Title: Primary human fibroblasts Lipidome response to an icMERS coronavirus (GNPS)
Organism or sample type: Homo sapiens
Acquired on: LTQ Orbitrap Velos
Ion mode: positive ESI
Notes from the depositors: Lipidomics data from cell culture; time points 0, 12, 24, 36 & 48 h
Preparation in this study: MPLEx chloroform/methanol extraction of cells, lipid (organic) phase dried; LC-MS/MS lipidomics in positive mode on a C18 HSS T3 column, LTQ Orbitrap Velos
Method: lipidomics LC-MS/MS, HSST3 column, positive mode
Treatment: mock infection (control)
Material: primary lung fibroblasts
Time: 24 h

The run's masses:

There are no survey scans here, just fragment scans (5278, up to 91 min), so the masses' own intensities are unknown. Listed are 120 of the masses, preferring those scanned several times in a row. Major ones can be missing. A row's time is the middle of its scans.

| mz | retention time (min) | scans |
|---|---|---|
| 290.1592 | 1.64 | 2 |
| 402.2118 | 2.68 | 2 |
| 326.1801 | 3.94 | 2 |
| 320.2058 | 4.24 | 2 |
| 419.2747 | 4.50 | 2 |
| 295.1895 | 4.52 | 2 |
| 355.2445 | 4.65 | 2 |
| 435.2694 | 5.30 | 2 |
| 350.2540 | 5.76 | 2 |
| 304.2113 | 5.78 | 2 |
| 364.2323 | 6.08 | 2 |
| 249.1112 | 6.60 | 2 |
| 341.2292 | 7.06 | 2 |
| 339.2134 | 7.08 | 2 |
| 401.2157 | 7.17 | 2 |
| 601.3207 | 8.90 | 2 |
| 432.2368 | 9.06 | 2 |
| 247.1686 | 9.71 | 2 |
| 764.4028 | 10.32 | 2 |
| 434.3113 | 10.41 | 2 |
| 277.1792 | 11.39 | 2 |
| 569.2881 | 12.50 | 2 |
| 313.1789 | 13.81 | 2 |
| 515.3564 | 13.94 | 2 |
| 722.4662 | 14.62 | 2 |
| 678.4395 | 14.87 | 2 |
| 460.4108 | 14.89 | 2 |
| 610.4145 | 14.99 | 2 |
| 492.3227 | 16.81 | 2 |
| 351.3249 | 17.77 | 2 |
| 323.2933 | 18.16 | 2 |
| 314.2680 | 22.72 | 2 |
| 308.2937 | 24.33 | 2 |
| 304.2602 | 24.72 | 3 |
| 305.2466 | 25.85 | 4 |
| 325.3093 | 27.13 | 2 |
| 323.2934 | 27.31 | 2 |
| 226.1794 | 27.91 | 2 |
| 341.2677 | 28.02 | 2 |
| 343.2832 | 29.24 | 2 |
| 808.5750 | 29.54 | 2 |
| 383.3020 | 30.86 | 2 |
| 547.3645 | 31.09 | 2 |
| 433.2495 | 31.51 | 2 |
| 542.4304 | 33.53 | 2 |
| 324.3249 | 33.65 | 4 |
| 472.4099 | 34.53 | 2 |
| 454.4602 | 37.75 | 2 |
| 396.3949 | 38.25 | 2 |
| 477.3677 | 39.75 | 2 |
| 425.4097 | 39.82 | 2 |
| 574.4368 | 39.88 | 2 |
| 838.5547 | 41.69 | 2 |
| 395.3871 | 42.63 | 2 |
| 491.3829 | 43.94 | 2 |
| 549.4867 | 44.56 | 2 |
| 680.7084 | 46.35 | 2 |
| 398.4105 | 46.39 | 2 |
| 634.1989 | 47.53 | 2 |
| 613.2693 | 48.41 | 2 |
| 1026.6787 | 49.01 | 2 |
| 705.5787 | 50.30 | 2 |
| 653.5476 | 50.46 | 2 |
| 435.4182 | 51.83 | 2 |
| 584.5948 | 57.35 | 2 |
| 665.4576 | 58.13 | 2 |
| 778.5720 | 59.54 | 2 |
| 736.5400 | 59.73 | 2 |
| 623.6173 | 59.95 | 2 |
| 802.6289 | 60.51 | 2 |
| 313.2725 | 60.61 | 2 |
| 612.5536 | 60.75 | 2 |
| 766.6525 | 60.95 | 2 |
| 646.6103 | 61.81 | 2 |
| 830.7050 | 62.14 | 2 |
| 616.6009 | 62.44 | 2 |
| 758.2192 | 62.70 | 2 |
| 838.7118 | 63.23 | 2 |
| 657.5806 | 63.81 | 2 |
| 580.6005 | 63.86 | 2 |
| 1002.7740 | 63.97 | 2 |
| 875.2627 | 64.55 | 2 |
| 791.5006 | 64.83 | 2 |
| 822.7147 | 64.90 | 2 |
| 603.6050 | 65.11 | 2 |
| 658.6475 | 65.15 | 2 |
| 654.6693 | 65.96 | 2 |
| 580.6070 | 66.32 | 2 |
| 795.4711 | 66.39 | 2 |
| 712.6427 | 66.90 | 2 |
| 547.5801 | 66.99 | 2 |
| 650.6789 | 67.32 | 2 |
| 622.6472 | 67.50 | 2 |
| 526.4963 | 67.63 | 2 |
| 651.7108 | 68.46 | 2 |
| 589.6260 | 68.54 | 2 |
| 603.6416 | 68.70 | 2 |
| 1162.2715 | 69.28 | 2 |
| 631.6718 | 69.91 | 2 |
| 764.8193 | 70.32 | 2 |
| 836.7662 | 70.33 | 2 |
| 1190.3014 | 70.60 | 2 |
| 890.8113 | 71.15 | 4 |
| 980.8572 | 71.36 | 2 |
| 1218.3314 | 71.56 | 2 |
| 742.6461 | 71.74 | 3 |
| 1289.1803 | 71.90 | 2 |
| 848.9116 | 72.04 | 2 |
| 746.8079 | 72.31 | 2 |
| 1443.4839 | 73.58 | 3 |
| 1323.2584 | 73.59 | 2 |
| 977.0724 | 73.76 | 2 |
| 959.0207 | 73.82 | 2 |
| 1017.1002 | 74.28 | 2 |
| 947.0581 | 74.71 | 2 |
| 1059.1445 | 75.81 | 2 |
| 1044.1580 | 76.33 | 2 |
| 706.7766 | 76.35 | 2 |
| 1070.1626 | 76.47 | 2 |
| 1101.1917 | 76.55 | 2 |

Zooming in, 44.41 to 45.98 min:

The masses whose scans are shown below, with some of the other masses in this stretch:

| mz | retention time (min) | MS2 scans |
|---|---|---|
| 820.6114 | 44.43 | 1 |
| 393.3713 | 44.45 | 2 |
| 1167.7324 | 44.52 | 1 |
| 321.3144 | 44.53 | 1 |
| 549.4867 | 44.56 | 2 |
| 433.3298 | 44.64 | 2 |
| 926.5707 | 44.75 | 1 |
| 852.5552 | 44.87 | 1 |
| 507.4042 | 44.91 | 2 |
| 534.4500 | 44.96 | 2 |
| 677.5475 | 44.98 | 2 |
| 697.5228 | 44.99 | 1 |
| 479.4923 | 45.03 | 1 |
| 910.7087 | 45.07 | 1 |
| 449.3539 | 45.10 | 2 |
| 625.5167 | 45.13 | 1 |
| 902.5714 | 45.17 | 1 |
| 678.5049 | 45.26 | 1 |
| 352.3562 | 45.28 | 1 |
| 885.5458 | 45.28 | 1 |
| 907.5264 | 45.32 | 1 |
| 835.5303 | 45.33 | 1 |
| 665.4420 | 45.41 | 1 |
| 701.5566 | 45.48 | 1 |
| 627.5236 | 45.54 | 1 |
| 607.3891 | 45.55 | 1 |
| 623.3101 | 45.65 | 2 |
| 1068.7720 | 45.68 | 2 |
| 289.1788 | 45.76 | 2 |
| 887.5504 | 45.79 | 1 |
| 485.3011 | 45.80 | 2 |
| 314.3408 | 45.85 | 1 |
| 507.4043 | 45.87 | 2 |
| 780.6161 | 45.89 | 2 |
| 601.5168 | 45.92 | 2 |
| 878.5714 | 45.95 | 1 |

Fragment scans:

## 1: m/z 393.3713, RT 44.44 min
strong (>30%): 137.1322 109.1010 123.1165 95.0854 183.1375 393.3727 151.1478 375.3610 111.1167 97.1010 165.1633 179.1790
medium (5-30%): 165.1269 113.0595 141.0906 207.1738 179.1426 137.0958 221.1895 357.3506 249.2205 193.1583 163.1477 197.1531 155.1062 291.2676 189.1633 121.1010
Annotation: Ion formula probably C26H49O2+. Estimated probability 0.82.
Peaks:
- 393.3727 = C26H49O2+ (precursor)
- 375.3610 = C26H47O+ (H2O lost)
- 357.3506 = C26H45+ (2 H2O lost)
- 291.2676 = C20H35O+
- 249.2205 = C17H29O+
- 221.1895 = C15H25O+
- 207.1738 = C14H23O+
- 197.1531 = C12H21O2+
- 193.1583 = C13H21O+
- 189.1633 = C14H21+
- 183.1375 = C11H19O2+
- 179.1790 = C13H23+
- 179.1426 = C12H19O+
- 165.1633 = C12H21+
- 165.1269 = C11H17O+
- 163.1477 = C12H19+
- 155.1062 = C9H15O2+
- 151.1478 = C11H19+
- 141.0906 = C8H13O2+
- 137.1322 = C10H17+
- 137.0958 = C9H13O+
- 123.1165 = C9H15+
- 121.1010 = C9H13+
- 113.0595 = C6H9O2+
- 111.1167 = C8H15+
- 109.1010 = C8H13+
- 97.1010 = C7H13+
- 95.0854 = C7H11+

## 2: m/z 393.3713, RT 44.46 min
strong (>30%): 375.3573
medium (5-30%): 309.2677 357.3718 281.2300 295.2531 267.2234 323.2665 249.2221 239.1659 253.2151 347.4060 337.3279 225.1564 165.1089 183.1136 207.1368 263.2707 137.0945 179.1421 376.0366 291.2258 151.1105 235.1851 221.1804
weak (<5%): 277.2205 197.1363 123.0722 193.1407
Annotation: Ion formula probably C26H49O2+.

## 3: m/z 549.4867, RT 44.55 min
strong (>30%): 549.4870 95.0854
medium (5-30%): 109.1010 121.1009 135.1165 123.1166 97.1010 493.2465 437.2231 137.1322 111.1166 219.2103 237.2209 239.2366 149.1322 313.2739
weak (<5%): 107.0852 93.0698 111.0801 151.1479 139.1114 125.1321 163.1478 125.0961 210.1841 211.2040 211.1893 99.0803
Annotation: Ion C35H65O4+, likely [M+H-H2O]+ of C35H66O5; structure open. Estimated probability 0.90. Class: Glycerolipids.
Peaks:
- 549.4870 = C35H65O4+ (precursor)
- 313.2739 = C19H37O3+
- 239.2366 = C16H31O+
- 237.2209 = C16H29O+
- 219.2103 = C16H27+
- 211.2040 = C14H27O+
- 163.1478 = C12H19+
- 151.1479 = C11H19+
- 149.1322 = C11H17+
- 139.1114 = C9H15O+
- 137.1322 = C10H17+
- 135.1165 = C10H15+
- 125.1321 = C9H17+
- 125.0961 = C8H13O+
- 123.1166 = C9H15+
- 121.1009 = C9H13+
- 111.1166 = C8H15+
- 111.0801 = C7H11O+
- 109.1010 = C8H13+
- 107.0852 = C8H11+
- 99.0803 = C6H11O+
- 97.1010 = C7H13+
- 95.0854 = C7H11+
- 93.0698 = C7H9+

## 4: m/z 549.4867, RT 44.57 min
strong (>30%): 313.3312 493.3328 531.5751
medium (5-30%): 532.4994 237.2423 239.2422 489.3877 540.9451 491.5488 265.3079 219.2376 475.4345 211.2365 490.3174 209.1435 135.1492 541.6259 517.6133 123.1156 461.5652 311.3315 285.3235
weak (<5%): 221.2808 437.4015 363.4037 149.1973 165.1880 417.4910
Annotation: Composition C35H65O4+; not identified further. A better scan would help confirm this. Some main peaks are unassigned, so the spectrum may be mixed.

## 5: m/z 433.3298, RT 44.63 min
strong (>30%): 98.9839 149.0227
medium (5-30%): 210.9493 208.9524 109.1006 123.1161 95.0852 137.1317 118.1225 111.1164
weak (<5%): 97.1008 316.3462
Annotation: Ion formula probably C27H45O4+. A better scan would help confirm this.

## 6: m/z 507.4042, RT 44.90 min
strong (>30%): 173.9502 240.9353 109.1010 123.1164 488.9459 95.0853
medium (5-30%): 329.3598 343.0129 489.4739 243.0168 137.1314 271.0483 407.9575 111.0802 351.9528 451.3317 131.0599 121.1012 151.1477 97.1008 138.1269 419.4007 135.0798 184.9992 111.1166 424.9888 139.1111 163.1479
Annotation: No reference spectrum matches. Formula: undetermined. Fragments with one fitting formula: 163.1479 C12H19+, 151.1477 C11H19+, 138.1269 C9H16N+, 137.1314 C10H17+, 131.0599 C8H7N2+, 123.1164 C9H15+, 121.1012 C9H13+, 111.1166 C8H15+, 111.0802 C7H11O+, 109.1010 C8H13+, 97.1008 C7H13+, 95.0853 C7H11+.

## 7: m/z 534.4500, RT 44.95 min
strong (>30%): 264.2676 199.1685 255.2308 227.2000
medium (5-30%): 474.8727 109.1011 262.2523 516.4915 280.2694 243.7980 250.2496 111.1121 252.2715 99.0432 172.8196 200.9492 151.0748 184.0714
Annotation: Ion formula probably C33H60NO4+. Estimated probability 0.58.
Peaks:
- 264.2676 = C18H34N+
- 262.2523 = C18H32N+
- 255.2308 = C16H31O2+
- 227.2000 = C14H27O2+
- 199.1685 = C12H23O2+
- 151.0748 = C9H11O2+
- 109.1011 = C8H13+
- 99.0432 = C5H7O2+

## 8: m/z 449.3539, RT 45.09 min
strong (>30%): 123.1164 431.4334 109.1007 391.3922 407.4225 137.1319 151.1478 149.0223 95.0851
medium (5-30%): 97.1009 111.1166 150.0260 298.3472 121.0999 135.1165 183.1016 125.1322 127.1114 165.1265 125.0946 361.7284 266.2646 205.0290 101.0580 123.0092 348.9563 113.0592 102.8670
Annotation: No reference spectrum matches. Formula: undetermined. Fragments with one fitting formula: 151.1478 C11H19+, 137.1319 C10H17+, 135.1165 C10H15+, 125.1322 C9H17+, 123.1164 C9H15+, 111.1166 C8H15+, 109.1007 C8H13+, 97.1009 C7H13+, 95.0851 C7H11+.

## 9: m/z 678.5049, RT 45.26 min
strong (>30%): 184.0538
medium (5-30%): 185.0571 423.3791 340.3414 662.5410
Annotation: Ion formula probably C36H73NO8P+. A better scan would help confirm this.

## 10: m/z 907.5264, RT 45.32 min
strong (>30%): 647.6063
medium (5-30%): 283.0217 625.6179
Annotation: Lipid PI 38:5 (C47H81O13P, [M+Na]+); chains and positions are not fixed. Another ion of the same compound would help confirm this. Estimated probability 0.91.

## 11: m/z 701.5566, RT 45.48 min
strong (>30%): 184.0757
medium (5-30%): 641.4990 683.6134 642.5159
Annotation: Lipid SM 34:2;O2 (C39H77N2O6P, [M+H]+); chains and positions are not fixed. Estimated probability 0.93.
Peaks:
- 641.4990 = C36H70N2O5P+ (C3H8O lost)
- 184.0757 = C12H10NO+

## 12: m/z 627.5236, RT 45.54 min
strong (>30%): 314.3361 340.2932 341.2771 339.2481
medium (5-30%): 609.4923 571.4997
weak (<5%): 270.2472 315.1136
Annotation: Ion formula probably C41H69O4+. What was isolated is the M+2 isotope of that ion.

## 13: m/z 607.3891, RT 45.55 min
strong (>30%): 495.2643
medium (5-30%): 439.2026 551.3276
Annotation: Ion C38H56O4P+, likely [M+H]+ of C38H55O4P; structure open. Estimated probability 0.88. Class: Organic phosphoric acids and derivatives.
Candidates for C38H55O4P [M+H]+, with the chance of each:
- 16% CC(C)(C)c1ccc(OP(=O)(Oc2ccc(C(C)(C)C)cc2C(C)(C)C)Oc2ccc(C(C)(C)C)cc2C(C)(C)C)cc1 (in silico)
- 4% (2-tert-butylphenyl) bis(2,4-ditert-butylphenyl) phosphate, CC(C)(C)c1ccc(OP(=O)(Oc2ccccc2C(C)(C)C)Oc2ccc(C(C)(C)C)cc2C(C)(C)C)c(C(C)(C)C)c1
- 80% none of these
Peaks:
- 551.3276 = C34H48O4P+ (C4H8 lost)
- 495.2643 = C30H40O4P+
- 439.2026 = C26H32O4P+

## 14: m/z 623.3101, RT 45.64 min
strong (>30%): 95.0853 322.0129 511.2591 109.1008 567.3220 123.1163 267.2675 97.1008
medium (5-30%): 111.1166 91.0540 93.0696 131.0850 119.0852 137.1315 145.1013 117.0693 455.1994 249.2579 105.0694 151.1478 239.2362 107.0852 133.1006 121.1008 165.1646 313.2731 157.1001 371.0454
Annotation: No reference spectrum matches. Formula: undetermined. Fragments with one fitting formula: 157.1001 C12H13+, 151.1478 C11H19+, 145.1013 C11H13+, 137.1315 C10H17+, 133.1006 C10H13+, 131.0850 C10H11+, 123.1163 C9H15+, 121.1008 C9H13+, 119.0852 C9H11+, 117.0693 C9H9+, 111.1166 C8H15+, 109.1008 C8H13+, 107.0852 C8H11+, 105.0694 C8H9+, 97.1008 C7H13+, 95.0853 C7H11+, 93.0696 C7H9+, 91.0540 C7H7+. Commonly read as 91.0540 (benzyl or tropylium), though other structures fit.

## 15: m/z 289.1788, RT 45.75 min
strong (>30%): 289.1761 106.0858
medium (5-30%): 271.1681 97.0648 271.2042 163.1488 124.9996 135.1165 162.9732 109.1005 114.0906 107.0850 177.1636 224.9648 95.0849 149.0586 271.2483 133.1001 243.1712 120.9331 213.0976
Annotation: Ion C18H25O3+, likely [M+H]+ of C18H24O3; structure open.

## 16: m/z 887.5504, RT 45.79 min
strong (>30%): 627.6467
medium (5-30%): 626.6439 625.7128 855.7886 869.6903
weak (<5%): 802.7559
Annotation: Ion formula probably C47H82O13P+. What was isolated is the M+2 isotope of that ion.

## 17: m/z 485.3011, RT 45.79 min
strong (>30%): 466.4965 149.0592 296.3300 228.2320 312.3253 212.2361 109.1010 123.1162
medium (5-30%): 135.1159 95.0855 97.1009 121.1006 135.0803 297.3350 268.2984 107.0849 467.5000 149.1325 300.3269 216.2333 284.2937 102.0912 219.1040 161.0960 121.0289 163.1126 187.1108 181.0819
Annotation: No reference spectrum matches. Formula: undetermined. Fragments with one fitting formula: 149.1325 C11H17+, 135.1159 C10H15+, 135.0803 C9H11O+, 123.1162 C9H15+, 121.1006 C9H13+, 109.1010 C8H13+, 107.0849 C8H11+, 102.0912 C5H12NO+, 97.1009 C7H13+, 95.0855 C7H11+.

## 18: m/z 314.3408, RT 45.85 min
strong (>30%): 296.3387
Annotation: Ion formula probably C20H44NO+. A better scan would help confirm this.

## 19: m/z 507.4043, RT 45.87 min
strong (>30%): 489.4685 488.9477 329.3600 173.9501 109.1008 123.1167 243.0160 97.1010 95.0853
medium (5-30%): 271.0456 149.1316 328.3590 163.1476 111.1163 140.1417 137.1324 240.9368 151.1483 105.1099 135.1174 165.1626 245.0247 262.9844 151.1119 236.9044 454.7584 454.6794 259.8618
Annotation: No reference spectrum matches. Formula: undetermined. Fragments with one fitting formula: 165.1626 C12H21+, 163.1476 C12H19+, 151.1483 C11H19+, 151.1119 C10H15O+, 149.1316 C11H17+, 137.1324 C10H17+, 135.1174 C10H15+, 123.1167 C9H15+, 111.1163 C8H15+, 109.1008 C8H13+, 97.1010 C7H13+, 95.0853 C7H11+.

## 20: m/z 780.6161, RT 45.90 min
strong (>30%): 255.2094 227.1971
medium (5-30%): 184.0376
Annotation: Ion C42H86NO11+, likely [M+NH4]+ of C42H82O11; structure open. A better scan would help confirm this. Estimated probability 0.90.
Candidates for C42H82O11 [M+NH4]+, with the chance of each:
- 17% CCCCCCCCCCCCCC(=O)OCCOCCOCCOCCOCCOCCOCCOCCOC(=O)CCCCCCCCCCC (in silico)
- 83% none of these
Peaks:
- 255.2094 = C19H27+

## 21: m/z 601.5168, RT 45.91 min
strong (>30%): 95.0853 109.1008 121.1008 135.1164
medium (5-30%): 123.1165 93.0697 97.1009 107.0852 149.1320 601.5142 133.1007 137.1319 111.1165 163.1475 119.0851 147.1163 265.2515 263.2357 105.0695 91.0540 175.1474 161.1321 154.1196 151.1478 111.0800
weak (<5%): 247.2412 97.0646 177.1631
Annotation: Ion C39H69O4+, likely [M+H-H2O]+ of C39H70O5; structure open. Estimated probability 0.83.
Peaks:
- 601.5142 = C39H69O4+ (precursor)
- 265.2515 = C18H33O+
- 263.2357 = C18H31O+
- 247.2412 = C18H31+
- 177.1631 = C13H21+
- 175.1474 = C13H19+
- 163.1475 = C12H19+
- 161.1321 = C12H17+
- 151.1478 = C11H19+
- 149.1320 = C11H17+
- 147.1163 = C11H15+
- 137.1319 = C10H17+
- 135.1164 = C10H15+
- 133.1007 = C10H13+
- 123.1165 = C9H15+
- 121.1008 = C9H13+
- 119.0851 = C9H11+
- 111.1165 = C8H15+
- 111.0800 = C7H11O+
- 109.1008 = C8H13+
- 107.0852 = C8H11+
- 105.0695 = C8H9+
- 97.1009 = C7H13+
- 97.0646 = C6H9O+
- 95.0853 = C7H11+
- 93.0697 = C7H9+
- 91.0540 = C7H7+

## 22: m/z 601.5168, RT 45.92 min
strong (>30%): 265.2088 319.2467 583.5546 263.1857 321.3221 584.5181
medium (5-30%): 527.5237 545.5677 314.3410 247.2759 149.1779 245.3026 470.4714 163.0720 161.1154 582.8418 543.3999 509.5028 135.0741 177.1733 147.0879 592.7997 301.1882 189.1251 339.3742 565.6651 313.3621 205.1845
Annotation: Ion formula probably C39H69O4+. A better scan would help confirm this. Some main peaks are unassigned, so the spectrum may be mixed.

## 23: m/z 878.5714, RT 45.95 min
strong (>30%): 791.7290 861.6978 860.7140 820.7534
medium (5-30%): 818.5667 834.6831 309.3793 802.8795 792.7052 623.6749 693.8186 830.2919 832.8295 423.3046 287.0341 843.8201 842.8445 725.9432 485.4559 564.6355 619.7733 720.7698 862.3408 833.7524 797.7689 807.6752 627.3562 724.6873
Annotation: Ion formula probably C45H85NO13P+. Some main peaks are unassigned, so the spectrum may be mixed.

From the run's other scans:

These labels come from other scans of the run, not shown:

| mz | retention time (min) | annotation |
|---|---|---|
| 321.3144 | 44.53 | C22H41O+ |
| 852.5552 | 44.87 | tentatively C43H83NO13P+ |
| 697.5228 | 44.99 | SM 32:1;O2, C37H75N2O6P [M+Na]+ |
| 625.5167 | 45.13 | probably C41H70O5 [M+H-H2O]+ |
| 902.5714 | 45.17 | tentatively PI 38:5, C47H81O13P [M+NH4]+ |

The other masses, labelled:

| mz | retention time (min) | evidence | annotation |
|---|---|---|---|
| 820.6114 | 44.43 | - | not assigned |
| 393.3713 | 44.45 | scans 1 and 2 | tentatively C26H49O2+ |
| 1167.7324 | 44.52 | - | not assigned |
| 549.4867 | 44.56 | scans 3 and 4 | probably C35H66O5 [M+H-H2O]+ |
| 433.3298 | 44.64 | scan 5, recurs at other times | tentatively C27H45O4+ (perhaps background, or a peak's tail) |
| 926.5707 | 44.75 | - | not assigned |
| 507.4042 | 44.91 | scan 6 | not assigned |
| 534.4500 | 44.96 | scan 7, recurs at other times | tentatively C33H60NO4+ (perhaps background, or a peak's tail) |
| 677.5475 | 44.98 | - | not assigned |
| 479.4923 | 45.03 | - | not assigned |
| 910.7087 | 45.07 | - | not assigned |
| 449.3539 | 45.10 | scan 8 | not assigned |
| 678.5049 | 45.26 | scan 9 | tentatively C36H73NO8P+ |
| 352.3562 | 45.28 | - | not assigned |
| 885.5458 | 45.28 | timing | probably [M+H]+ of the molecule that gives 907.5264 (likely PI 38:5) |
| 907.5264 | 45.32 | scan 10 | likely PI 38:5, C47H81O13P [M+Na]+ |
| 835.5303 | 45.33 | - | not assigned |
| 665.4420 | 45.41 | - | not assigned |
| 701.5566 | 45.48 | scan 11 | SM 34:2;O2, C39H77N2O6P [M+H]+ |
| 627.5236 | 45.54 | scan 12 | perhaps an isotope peak of C41H69O4+ |
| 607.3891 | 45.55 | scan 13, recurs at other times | probably C38H55O4P [M+H]+ (perhaps background, or a peak's tail) |
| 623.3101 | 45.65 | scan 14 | not assigned |
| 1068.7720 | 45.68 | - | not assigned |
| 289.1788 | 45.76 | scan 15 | probably C18H24O3 [M+H]+ |
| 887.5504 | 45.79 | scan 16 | perhaps an isotope peak of C47H82O13P+ |
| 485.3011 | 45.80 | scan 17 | not assigned |
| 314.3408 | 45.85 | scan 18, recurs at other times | tentatively C20H44NO+ (perhaps background, or a peak's tail) |
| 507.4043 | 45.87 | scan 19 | not assigned |
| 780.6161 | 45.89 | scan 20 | probably C42H82O11 [M+NH4]+ |
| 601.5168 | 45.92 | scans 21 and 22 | probably C39H70O5 [M+H-H2O]+ |
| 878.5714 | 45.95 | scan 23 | tentatively C45H85NO13P+ (the spectrum may be mixed) |

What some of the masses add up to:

- At 45.32 min, 2 masses probably come from one molecule, likely PI 38:5 (C47H81O13P): 907.5264 [M+Na]+ and 885.5458 [M+H]+.